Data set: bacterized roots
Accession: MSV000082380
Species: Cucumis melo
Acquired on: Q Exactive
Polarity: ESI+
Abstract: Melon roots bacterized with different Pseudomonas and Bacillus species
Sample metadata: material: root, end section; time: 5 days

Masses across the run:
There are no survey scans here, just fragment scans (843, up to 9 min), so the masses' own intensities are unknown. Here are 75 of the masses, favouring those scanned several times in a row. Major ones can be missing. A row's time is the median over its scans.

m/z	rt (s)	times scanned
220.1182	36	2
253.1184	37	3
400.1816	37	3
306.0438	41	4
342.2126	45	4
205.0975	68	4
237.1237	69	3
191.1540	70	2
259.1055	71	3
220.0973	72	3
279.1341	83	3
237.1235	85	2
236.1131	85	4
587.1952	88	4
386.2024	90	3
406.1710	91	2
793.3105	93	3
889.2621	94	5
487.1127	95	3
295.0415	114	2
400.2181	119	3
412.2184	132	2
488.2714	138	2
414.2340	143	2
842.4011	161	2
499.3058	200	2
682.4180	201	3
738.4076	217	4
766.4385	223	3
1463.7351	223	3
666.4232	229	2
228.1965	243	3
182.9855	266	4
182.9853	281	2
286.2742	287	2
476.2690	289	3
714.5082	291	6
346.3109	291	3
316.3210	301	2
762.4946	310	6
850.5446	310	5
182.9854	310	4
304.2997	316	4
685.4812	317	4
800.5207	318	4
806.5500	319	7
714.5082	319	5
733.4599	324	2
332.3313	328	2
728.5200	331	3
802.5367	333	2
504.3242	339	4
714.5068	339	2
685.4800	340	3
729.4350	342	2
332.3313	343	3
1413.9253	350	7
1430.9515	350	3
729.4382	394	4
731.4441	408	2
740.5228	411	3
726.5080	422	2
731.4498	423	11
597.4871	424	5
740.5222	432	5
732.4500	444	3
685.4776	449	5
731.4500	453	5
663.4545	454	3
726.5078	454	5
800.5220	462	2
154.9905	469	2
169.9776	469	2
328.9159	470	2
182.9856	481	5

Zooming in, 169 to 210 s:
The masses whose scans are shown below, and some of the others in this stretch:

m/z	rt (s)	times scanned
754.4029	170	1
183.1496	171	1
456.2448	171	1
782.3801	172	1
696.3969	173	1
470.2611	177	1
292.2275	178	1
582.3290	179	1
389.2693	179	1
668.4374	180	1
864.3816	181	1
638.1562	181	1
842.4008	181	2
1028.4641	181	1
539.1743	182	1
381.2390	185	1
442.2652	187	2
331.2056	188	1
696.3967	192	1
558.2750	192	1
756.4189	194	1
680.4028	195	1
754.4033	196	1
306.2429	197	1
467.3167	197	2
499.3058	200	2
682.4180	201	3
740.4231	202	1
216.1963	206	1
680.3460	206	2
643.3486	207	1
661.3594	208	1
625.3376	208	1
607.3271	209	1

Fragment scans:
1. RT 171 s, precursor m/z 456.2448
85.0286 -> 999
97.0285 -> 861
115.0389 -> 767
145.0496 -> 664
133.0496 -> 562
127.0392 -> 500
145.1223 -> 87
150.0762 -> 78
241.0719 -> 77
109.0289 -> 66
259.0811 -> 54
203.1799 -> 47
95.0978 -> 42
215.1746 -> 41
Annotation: C19H38NO11+; most likely C19H34O11 as [M+NH4]+. No structure assigned.
Annotated peaks:
- 85.0286 C4H5O2+
- 97.0285 C5H5O2+
- 109.0289 C6H5O2+
- 115.0389 C5H7O3+
- 127.0392 C6H7O3+
- 133.0496 C5H9O4+
- 145.0496 C6H9O4+
- 145.1223 C8H17O2+
- 150.0762 C5H12NO4+
- 203.1799 C15H23+
- 241.0719 C11H13O6+

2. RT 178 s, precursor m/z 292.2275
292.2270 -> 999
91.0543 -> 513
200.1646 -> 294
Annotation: C18H30NO2+; most likely C18H29NO2 as [M+H]+. No structure assigned.
Annotated peaks:
- 91.0543 C7H7+
- 200.1646 C11H22NO2+ loss of C7H8
- 292.2270 C18H30NO2+ precursor

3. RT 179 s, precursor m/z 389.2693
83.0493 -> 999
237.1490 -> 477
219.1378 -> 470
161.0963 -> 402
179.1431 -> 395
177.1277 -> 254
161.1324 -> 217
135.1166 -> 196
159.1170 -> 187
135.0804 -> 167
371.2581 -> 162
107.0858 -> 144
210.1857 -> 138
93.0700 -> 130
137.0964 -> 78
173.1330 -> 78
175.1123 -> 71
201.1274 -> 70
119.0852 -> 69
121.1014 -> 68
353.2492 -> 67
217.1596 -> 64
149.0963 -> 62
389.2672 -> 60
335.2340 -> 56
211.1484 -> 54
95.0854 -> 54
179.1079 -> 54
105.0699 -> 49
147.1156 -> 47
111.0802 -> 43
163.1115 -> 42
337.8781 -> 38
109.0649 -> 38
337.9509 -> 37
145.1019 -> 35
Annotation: The ion is C24H37O4+.
Annotated peaks:
- 83.0493 C5H7O+
- 93.0700 C7H9+
- 95.0854 C7H11+
- 105.0699 C8H9+
- 107.0858 C8H11+
- 111.0802 C7H11O+
- 119.0852 C9H11+
- 121.1014 C9H13+
- 135.0804 C9H11O+
- 135.1166 C10H15+
- 137.0964 C9H13O+
- 149.0963 C10H13O+
- 159.1170 C12H15+
- 161.0963 C11H13O+
- 161.1324 C12H17+
- 163.1115 C11H15O+
- 173.1330 C13H17+
- 175.1123 C12H15O+
- 177.1277 C12H17O+
- 179.1431 C12H19O+
- 201.1274 C14H17O+
- 211.1484 C16H19+
- 217.1596 C15H21O+
- 219.1378 C14H19O2+
- 237.1490 C14H21O3+
- 353.2492 C24H33O2+ loss of 2 H2O
- 371.2581 C24H35O3+ loss of H2O
- 389.2672 C24H37O4+ precursor

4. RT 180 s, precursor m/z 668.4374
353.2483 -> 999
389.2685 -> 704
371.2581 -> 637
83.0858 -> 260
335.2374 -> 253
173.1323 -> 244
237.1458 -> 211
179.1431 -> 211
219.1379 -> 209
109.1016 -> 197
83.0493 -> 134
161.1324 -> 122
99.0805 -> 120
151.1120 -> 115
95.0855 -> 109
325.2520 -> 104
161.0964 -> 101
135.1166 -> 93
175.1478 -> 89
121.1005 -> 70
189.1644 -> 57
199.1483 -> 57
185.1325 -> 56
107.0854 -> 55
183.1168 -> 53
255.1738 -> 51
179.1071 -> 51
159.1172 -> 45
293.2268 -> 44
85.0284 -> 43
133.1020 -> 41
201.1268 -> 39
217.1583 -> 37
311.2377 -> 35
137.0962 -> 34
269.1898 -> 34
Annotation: C36H62NO10+; most likely C36H58O10 as [M+NH4]+. No structure assigned.
Annotated peaks:
- 83.0493 C5H7O+
- 83.0858 C6H11+
- 85.0284 C4H5O2+
- 95.0855 C7H11+
- 99.0805 C6H11O+
- 107.0854 C8H11+
- 109.1016 C8H13+
- 121.1005 C9H13+
- 133.1020 C10H13+
- 135.1166 C10H15+
- 151.1120 C10H15O+
- 159.1172 C12H15+
- 161.0964 C11H13O+
- 161.1324 C12H17+
- 173.1323 C13H17+
- 175.1478 C13H19+
- 179.1071 C11H15O2+
- 179.1431 C12H19O+
- 183.1168 C14H15+
- 185.1325 C14H17+
- 189.1644 C14H21+
- 199.1483 C15H19+
- 219.1379 C14H19O2+
- 255.1738 C18H23O+
- 293.2268 C22H29+
- 325.2520 C23H33O+
- 335.2374 C24H31O+
- 353.2483 C24H33O2+
- 371.2581 C24H35O3+
- 389.2685 C24H37O4+

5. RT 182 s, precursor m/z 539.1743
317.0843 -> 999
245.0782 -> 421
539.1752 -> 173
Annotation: The ion is C23H32NaO13+.
Annotated peaks:
- 245.0782 C12H14NaO4+
- 317.0843 C11H18NaO9+
- 539.1752 C23H32NaO13+ precursor

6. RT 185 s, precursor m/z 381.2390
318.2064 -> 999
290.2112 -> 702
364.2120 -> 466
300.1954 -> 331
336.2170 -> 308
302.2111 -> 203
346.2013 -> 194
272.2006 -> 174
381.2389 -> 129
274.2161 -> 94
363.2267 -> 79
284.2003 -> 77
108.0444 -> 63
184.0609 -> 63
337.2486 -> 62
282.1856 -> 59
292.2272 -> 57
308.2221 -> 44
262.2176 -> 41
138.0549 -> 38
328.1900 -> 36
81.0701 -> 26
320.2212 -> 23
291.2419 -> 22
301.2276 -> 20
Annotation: The ion is C20H33N2O5+.
Annotated peaks:
- 108.0444 C6H6NO+
- 184.0609 C8H10NO4+
- 262.2176 C17H28NO+
- 272.2006 C18H26NO+
- 274.2161 C18H28NO+
- 282.1856 C19H24NO+
- 284.2003 C19H26NO+
- 290.2112 C18H28NO2+ loss of C2H5NO3
- 292.2272 C18H30NO2+ loss of C2H3NO3
- 300.1954 C19H26NO2+
- 302.2111 C19H28NO2+ loss of CH5NO3
- 308.2221 C18H30NO3+ loss of C2H3NO2
- 318.2064 C19H28NO3+ loss of CH5NO2
- 336.2170 C19H30NO4+ loss of CH3NO
- 337.2486 C19H33N2O3+ loss of CO2
- 346.2013 C20H28NO4+ loss of H2O + NH3
- 363.2267 C20H31N2O4+ loss of H2O
- 364.2120 C20H30NO5+ loss of NH3
- 381.2389 C20H33N2O5+ precursor

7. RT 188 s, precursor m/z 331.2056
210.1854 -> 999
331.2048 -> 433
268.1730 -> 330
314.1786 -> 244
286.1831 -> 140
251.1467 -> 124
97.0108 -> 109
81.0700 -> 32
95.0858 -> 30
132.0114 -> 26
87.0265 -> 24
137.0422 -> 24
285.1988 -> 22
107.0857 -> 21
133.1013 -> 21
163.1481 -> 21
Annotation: The ion is C16H31N2O3S+.
Annotated peaks:
- 97.0108 C5H5S+
- 210.1854 C13H24NO+
- 251.1467 C15H23OS+
- 268.1730 C15H26NOS+ loss of CH5NO2
- 286.1831 C15H28NO2S+ loss of CH3NO
- 314.1786 C16H28NO3S+ loss of NH3
- 331.2048 C16H31N2O3S+ precursor

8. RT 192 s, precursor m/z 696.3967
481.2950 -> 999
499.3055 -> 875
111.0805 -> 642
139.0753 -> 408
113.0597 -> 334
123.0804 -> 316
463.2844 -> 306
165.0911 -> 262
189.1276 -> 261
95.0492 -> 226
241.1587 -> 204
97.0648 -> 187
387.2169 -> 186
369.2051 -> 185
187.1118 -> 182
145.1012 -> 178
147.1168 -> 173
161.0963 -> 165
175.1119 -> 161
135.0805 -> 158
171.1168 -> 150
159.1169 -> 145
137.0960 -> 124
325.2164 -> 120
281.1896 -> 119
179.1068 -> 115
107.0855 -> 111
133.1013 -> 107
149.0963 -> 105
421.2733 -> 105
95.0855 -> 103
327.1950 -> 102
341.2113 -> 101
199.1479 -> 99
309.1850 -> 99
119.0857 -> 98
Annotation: Level 3: C36H54O12 | [M+NH4]+ | arvenin III or isomer | CC(C)(O)C=CC(=O)C(C)(O)C1C(O)CC2(C)C3CC=C4C(CC(OC5OC(CO)C(O)C(O)C5O)C(=O)C4(C)C)C3(C)C(=O)CC12C.
Annotated peaks:
- 95.0492 C6H7O+
- 95.0855 C7H11+
- 97.0648 C6H9O+
- 107.0855 C8H11+
- 111.0805 C7H11O+
- 113.0597 C6H9O2+
- 119.0857 C9H11+
- 123.0804 C8H11O+
- 133.1013 C10H13+
- 135.0805 C9H11O+
- 137.0960 C9H13O+
- 139.0753 C8H11O2+
- 145.1012 C11H13+
- 147.1168 C11H15+
- 149.0963 C10H13O+
- 159.1169 C12H15+
- 161.0963 C11H13O+
- 171.1168 C13H15+
- 175.1119 C12H15O+
- 187.1118 C13H15O+
- 189.1276 C13H17O+
- 199.1479 C15H19+
- 241.1587 C17H21O+
- 341.2113 C22H29O3+
- 369.2051 C23H29O4+
- 387.2169 C23H31O5+
- 499.3055 C30H43O6+

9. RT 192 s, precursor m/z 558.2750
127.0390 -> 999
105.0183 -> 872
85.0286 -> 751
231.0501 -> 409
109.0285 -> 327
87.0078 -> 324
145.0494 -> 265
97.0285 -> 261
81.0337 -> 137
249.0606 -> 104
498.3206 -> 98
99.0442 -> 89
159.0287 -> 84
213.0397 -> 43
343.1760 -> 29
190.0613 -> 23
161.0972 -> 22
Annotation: C23H44NO14+; most likely C23H40O14 as [M+NH4]+. No structure assigned.
Annotated peaks:
- 81.0337 C5H5O+
- 85.0286 C4H5O2+
- 87.0078 C3H3O3+
- 97.0285 C5H5O2+
- 99.0442 C5H7O2+
- 105.0183 C3H5O4+
- 109.0285 C6H5O2+
- 127.0390 C6H7O3+
- 145.0494 C6H9O4+
- 159.0287 C6H7O5+
- 213.0397 C9H9O6+
- 231.0501 C9H11O7+
- 249.0606 C9H13O8+

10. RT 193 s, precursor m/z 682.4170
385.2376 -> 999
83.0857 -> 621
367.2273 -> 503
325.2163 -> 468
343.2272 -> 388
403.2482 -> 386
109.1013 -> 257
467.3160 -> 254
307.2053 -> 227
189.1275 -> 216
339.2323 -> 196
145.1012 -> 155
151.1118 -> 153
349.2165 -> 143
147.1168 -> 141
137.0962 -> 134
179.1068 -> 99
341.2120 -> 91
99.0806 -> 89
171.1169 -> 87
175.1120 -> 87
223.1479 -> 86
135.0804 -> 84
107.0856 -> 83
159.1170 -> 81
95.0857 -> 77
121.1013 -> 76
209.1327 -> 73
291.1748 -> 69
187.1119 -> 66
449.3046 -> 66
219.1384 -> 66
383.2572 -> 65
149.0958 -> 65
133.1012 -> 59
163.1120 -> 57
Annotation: C36H60NO11+; most likely C36H56O11 as [M+NH4]+. No structure assigned.
Annotated peaks:
- 83.0857 C6H11+
- 95.0857 C7H11+
- 99.0806 C6H11O+
- 107.0856 C8H11+
- 109.1013 C8H13+
- 121.1013 C9H13+
- 133.1012 C10H13+
- 135.0804 C9H11O+
- 137.0962 C9H13O+
- 145.1012 C11H13+
- 147.1168 C11H15+
- 149.0958 C10H13O+
- 151.1118 C10H15O+
- 159.1170 C12H15+
- 163.1120 C11H15O+
- 171.1169 C13H15+
- 175.1120 C12H15O+
- 179.1068 C11H15O2+
- 187.1119 C13H15O+
- 189.1275 C13H17O+
- 209.1327 C16H17+
- 219.1384 C14H19O2+
- 223.1479 C17H19+
- 291.1748 C21H23O+
- 307.2053 C22H27O+
- 325.2163 C22H29O2+
- 339.2323 C23H31O2+
- 341.2120 C22H29O3+
- 343.2272 C22H31O3+
- 349.2165 C24H29O2+
- 367.2273 C24H31O3+
- 383.2572 C25H35O3+
- 385.2376 C24H33O4+
- 403.2482 C24H35O5+

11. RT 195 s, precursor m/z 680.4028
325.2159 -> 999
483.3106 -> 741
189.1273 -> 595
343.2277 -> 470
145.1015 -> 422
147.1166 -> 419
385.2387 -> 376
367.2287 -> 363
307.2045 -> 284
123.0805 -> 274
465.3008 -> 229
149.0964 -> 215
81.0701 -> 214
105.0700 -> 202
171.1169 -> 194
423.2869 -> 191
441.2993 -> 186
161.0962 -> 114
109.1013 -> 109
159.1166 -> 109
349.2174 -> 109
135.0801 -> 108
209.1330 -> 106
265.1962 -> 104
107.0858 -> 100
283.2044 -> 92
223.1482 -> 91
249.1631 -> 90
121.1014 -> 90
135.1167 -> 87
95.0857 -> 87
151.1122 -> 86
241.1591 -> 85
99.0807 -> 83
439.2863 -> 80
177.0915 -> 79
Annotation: The ion is C36H58NO11+.
Annotated peaks:
- 81.0701 C6H9+
- 95.0857 C7H11+
- 99.0807 C6H11O+
- 105.0700 C8H9+
- 107.0858 C8H11+
- 109.1013 C8H13+
- 121.1014 C9H13+
- 123.0805 C8H11O+
- 135.0801 C9H11O+
- 135.1167 C10H15+
- 145.1015 C11H13+
- 147.1166 C11H15+
- 149.0964 C10H13O+
- 151.1122 C10H15O+
- 159.1166 C12H15+
- 161.0962 C11H13O+
- 171.1169 C13H15+
- 177.0915 C11H13O2+
- 189.1273 C13H17O+
- 209.1330 C16H17+
- 223.1482 C17H19+
- 241.1591 C17H21O+
- 249.1631 C19H21+
- 265.1962 C20H25+
- 307.2045 C22H27O+
- 325.2159 C22H29O2+
- 343.2277 C22H31O3+
- 349.2174 C24H29O2+
- 367.2287 C27H29N+•
- 385.2387 C24H33O4+
- 439.2863 C28H39O4+
- 441.2993 C28H41O4+
- 483.3106 C30H43O5+

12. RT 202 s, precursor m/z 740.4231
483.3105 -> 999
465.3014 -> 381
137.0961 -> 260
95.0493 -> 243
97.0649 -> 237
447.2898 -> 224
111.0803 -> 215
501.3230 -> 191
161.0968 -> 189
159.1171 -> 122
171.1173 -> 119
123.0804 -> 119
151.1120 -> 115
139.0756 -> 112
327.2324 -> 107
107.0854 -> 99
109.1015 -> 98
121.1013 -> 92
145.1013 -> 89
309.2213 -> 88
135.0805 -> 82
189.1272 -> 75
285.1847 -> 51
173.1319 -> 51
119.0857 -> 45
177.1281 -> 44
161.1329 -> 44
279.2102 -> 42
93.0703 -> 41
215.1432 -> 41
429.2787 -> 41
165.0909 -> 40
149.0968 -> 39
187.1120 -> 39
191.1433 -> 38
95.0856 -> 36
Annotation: C38H62NO13+; most likely C38H58O13 as [M+NH4]+. No structure assigned. Likely class: Steroids and steroid derivatives.
Candidates for C38H58O13 [M+NH4]+, with the chance of each:
- CC(=O)OC(C)(C)C=CC(=O)C(C)(O)C1C(O)CC2(C)C3CC=C4C(CC(OC5OC(CO)C(O)C(O)C5O)C(O)C4(C)C)C3(C)C(=O)CC12C (0.20)
- not listed (0.80)
Annotated peaks:
- 93.0703 C7H9+
- 95.0493 C6H7O+
- 97.0649 C6H9O+
- 107.0854 C8H11+
- 109.1015 C8H13+
- 111.0803 C7H11O+
- 119.0857 C9H11+
- 121.1013 C9H13+
- 123.0804 C8H11O+
- 135.0805 C9H11O+
- 137.0961 C9H13O+
- 139.0756 C8H11O2+
- 145.1013 C11H13+
- 151.1120 C10H15O+
- 159.1171 C12H15+
- 161.0968 C11H13O+
- 161.1329 C12H17+
- 171.1173 C13H15+
- 173.1319 C13H17+
- 177.1281 C12H17O+
- 189.1272 C13H17O+
- 215.1432 C15H19O+
- 279.2102 C21H27+
- 285.1847 C19H25O2+
- 309.2213 C22H29O+
- 327.2324 C22H31O2+
- 483.3105 C30H43O5+
- 501.3230 C30H45O6+

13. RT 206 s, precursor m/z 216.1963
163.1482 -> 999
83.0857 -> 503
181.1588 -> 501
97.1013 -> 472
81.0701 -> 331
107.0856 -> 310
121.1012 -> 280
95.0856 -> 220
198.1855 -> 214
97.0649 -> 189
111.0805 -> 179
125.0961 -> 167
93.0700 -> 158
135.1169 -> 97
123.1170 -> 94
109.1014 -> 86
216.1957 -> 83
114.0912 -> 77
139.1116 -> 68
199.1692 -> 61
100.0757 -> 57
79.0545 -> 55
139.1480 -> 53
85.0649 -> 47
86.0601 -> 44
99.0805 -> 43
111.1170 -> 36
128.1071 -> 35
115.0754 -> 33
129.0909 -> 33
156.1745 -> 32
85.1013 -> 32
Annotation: The ion is C12H26NO2+.
Annotated peaks:
- 79.0545 C6H7+
- 81.0701 C6H9+
- 83.0857 C6H11+
- 85.0649 C5H9O+
- 86.0601 C4H8NO+
- 93.0700 C7H9+
- 95.0856 C7H11+
- 97.0649 C6H9O+
- 97.1013 C7H13+
- 99.0805 C6H11O+
- 100.0757 C5H10NO+
- 107.0856 C8H11+
- 109.1014 C8H13+
- 111.0805 C7H11O+
- 114.0912 C6H12NO+
- 121.1012 C9H13+
- 123.1170 C9H15+
- 135.1169 C10H15+
- 139.1116 C9H15O+
- 139.1480 C10H19+ loss of C2H7NO2
- 163.1482 C12H19+ loss of 2 H2O + NH3
- 181.1588 C12H21O+ loss of H2O + NH3
- 198.1855 C12H24NO+ loss of H2O
- 199.1692 C12H23O2+ loss of NH3
- 216.1957 C12H26NO2+ precursor

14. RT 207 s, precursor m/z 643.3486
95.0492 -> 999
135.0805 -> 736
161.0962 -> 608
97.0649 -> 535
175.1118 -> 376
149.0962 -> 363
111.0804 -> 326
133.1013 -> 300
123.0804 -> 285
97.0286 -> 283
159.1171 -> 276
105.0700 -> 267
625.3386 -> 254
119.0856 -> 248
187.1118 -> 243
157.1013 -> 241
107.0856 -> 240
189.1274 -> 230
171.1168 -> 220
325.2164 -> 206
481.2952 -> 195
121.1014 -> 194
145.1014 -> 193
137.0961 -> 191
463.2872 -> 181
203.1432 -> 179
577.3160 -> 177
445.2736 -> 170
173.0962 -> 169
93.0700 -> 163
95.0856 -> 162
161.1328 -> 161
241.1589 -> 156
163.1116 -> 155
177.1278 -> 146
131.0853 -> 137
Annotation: The ion is C36H51O10+.
Annotated peaks:
- 93.0700 C7H9+
- 95.0492 C6H7O+
- 95.0856 C7H11+
- 97.0286 C5H5O2+
- 97.0649 C6H9O+
- 105.0700 C8H9+
- 107.0856 C8H11+
- 111.0804 C7H11O+
- 119.0856 C9H11+
- 121.1014 C9H13+
- 123.0804 C8H11O+
- 131.0853 C10H11+
- 133.1013 C10H13+
- 135.0805 C9H11O+
- 137.0961 C9H13O+
- 145.1014 C11H13+
- 149.0962 C10H13O+
- 157.1013 C12H13+
- 159.1171 C12H15+
- 161.0962 C11H13O+
- 161.1328 C12H17+
- 163.1116 C11H15O+
- 171.1168 C13H15+
- 173.0962 C12H13O+
- 175.1118 C12H15O+
- 177.1278 C12H17O+
- 187.1118 C13H15O+
- 189.1274 C13H17O+
- 203.1432 C14H19O+
- 241.1589 C17H21O+
- 325.2164 C22H29O2+
- 445.2736 C30H37O3+
- 481.2952 C30H41O5+
- 577.3160 C35H45O7+
- 625.3386 C36H49O9+ loss of H2O

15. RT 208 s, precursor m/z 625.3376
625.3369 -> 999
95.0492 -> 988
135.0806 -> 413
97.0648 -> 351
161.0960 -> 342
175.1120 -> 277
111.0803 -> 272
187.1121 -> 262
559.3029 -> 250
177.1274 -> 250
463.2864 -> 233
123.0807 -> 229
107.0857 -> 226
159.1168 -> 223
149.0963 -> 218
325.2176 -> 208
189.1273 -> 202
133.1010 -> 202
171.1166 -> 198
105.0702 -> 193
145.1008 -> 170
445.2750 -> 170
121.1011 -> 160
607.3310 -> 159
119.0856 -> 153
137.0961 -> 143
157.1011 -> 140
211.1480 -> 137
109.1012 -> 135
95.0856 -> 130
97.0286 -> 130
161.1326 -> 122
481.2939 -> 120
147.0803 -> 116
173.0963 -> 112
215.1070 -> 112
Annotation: The ion is C36H49O9+.
Annotated peaks:
- 95.0492 C6H7O+
- 95.0856 C7H11+
- 97.0286 C5H5O2+
- 97.0648 C6H9O+
- 105.0702 C8H9+
- 107.0857 C8H11+
- 109.1012 C8H13+
- 111.0803 C7H11O+
- 119.0856 C9H11+
- 121.1011 C9H13+
- 123.0807 C8H11O+
- 133.1010 C10H13+
- 135.0806 C9H11O+
- 137.0961 C9H13O+
- 145.1008 C11H13+
- 147.0803 C10H11O+
- 149.0963 C10H13O+
- 157.1011 C12H13+
- 159.1168 C12H15+
- 161.0960 C11H13O+
- 161.1326 C12H17+
- 171.1166 C13H15+
- 173.0963 C12H13O+
- 175.1120 C12H15O+
- 177.1274 C12H17O+
- 187.1121 C13H15O+
- 189.1273 C13H17O+
- 211.1480 C16H19+
- 215.1070 C14H15O2+
- 325.2176 C22H29O2+
- 445.2750 C30H37O3+
- 463.2864 C30H39O4+
- 481.2939 C30H41O5+
- 625.3369 C36H49O9+ precursor

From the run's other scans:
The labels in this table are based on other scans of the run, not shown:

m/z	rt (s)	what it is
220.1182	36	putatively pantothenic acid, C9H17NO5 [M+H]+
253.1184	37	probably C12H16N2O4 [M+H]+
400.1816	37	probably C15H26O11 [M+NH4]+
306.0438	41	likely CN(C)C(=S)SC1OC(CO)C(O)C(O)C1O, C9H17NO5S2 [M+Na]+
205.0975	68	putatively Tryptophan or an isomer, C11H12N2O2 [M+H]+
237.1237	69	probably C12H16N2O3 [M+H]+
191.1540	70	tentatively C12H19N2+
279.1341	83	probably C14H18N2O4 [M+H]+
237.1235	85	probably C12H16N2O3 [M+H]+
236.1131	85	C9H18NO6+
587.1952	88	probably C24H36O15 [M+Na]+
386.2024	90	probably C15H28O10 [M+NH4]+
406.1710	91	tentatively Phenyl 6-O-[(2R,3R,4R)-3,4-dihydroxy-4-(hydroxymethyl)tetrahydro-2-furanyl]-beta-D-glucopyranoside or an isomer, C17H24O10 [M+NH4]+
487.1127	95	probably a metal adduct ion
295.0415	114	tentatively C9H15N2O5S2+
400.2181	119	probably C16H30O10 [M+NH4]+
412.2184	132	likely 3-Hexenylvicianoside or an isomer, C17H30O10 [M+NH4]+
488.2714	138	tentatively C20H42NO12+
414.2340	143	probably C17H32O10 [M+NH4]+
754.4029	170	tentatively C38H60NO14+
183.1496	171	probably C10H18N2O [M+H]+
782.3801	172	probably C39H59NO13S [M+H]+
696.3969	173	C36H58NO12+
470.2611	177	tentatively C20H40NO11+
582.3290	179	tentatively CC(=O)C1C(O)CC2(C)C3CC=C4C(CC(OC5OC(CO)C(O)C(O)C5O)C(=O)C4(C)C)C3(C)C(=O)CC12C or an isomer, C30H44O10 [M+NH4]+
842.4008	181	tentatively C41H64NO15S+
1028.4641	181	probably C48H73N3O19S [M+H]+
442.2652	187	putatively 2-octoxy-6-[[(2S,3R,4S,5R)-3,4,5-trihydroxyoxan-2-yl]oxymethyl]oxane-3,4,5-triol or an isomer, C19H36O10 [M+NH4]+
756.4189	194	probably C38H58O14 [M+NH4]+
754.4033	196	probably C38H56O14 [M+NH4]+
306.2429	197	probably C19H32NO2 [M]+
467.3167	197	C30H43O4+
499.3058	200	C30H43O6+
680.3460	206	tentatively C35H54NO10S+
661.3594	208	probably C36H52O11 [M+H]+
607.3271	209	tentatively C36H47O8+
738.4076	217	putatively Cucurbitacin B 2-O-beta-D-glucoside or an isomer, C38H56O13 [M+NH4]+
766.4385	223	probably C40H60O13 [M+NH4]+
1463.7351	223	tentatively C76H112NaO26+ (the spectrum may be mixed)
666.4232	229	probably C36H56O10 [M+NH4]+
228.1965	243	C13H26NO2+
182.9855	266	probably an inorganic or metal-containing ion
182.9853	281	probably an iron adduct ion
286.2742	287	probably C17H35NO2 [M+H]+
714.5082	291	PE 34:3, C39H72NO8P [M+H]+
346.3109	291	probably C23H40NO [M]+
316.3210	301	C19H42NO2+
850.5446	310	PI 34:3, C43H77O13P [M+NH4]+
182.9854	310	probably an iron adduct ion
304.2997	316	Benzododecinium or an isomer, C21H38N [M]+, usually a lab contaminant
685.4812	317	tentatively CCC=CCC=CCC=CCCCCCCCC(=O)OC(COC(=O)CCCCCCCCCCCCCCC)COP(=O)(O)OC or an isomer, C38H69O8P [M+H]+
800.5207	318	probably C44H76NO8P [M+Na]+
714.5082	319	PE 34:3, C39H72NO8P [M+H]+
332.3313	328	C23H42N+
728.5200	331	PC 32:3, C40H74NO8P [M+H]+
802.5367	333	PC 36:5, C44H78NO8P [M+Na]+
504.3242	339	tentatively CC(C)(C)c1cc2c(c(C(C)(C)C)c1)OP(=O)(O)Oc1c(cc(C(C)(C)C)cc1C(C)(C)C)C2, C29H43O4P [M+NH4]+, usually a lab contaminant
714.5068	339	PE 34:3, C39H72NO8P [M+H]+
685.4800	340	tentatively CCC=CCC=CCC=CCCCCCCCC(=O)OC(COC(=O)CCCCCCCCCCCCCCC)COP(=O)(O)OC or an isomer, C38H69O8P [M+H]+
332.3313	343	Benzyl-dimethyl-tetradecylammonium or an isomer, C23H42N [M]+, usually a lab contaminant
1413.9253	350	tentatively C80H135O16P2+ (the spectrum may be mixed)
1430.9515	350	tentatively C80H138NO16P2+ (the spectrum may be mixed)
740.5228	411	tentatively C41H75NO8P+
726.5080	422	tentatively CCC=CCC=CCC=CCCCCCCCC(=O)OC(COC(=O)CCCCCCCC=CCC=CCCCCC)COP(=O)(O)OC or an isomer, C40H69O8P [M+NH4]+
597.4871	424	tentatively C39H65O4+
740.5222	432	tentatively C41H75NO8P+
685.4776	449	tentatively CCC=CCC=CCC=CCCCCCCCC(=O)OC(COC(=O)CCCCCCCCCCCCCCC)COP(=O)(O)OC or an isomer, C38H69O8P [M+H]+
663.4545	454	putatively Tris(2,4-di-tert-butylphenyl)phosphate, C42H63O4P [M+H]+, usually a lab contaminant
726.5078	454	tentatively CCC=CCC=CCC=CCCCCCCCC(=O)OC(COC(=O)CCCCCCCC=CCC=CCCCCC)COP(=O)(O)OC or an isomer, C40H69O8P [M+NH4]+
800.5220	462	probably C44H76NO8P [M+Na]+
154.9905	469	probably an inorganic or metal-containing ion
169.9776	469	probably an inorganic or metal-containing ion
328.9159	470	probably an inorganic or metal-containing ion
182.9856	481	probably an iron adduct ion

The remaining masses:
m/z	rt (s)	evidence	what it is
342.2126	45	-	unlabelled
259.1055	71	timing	probably [M+Na]+ of the molecule that gives 237.1237 (C12H16N2O3)
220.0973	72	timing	probably [M+H-NH3]+ of the molecule that gives 237.1237 (C12H16N2O3)
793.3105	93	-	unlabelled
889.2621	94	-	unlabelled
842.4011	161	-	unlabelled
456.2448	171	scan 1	probably C19H34O11 [M+NH4]+
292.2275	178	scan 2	probably C18H29NO2 [M+H]+
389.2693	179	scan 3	C24H37O4+
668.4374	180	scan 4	probably C36H58O10 [M+NH4]+
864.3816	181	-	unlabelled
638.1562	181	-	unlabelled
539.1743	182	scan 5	C23H32NaO13+
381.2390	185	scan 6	C20H33N2O5+
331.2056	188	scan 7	C16H31N2O3S+
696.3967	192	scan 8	tentatively arvenin III or an isomer, C36H54O12 [M+NH4]+
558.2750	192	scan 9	probably C23H40O14 [M+NH4]+
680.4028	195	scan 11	C36H58NO11+
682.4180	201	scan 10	probably C36H56O11 [M+NH4]+
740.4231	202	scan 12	probably C38H58O13 [M+NH4]+
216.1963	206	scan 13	C12H26NO2+
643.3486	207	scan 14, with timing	probably [M+H-H2O]+ of the molecule that gives 661.3594 (C36H52O11)
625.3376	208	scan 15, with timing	probably [M+H-2H2O]+ of the molecule that gives 661.3594 (C36H52O11)
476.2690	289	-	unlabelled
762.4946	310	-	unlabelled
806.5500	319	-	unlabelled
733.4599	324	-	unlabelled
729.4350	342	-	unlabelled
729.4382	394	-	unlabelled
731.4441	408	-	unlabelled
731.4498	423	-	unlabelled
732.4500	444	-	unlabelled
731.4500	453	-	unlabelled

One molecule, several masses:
- At 69 s, 3 masses probably come from one molecule, C12H16N2O3: 237.1237 [M+H]+, 259.1055 [M+Na]+ and 220.0973 [M+H-NH3]+.
- At 208 s, 3 masses probably come from one molecule, C36H52O11: 661.3594 [M+H]+, 643.3486 [M+H-H2O]+ and 625.3376 [M+H-2H2O]+.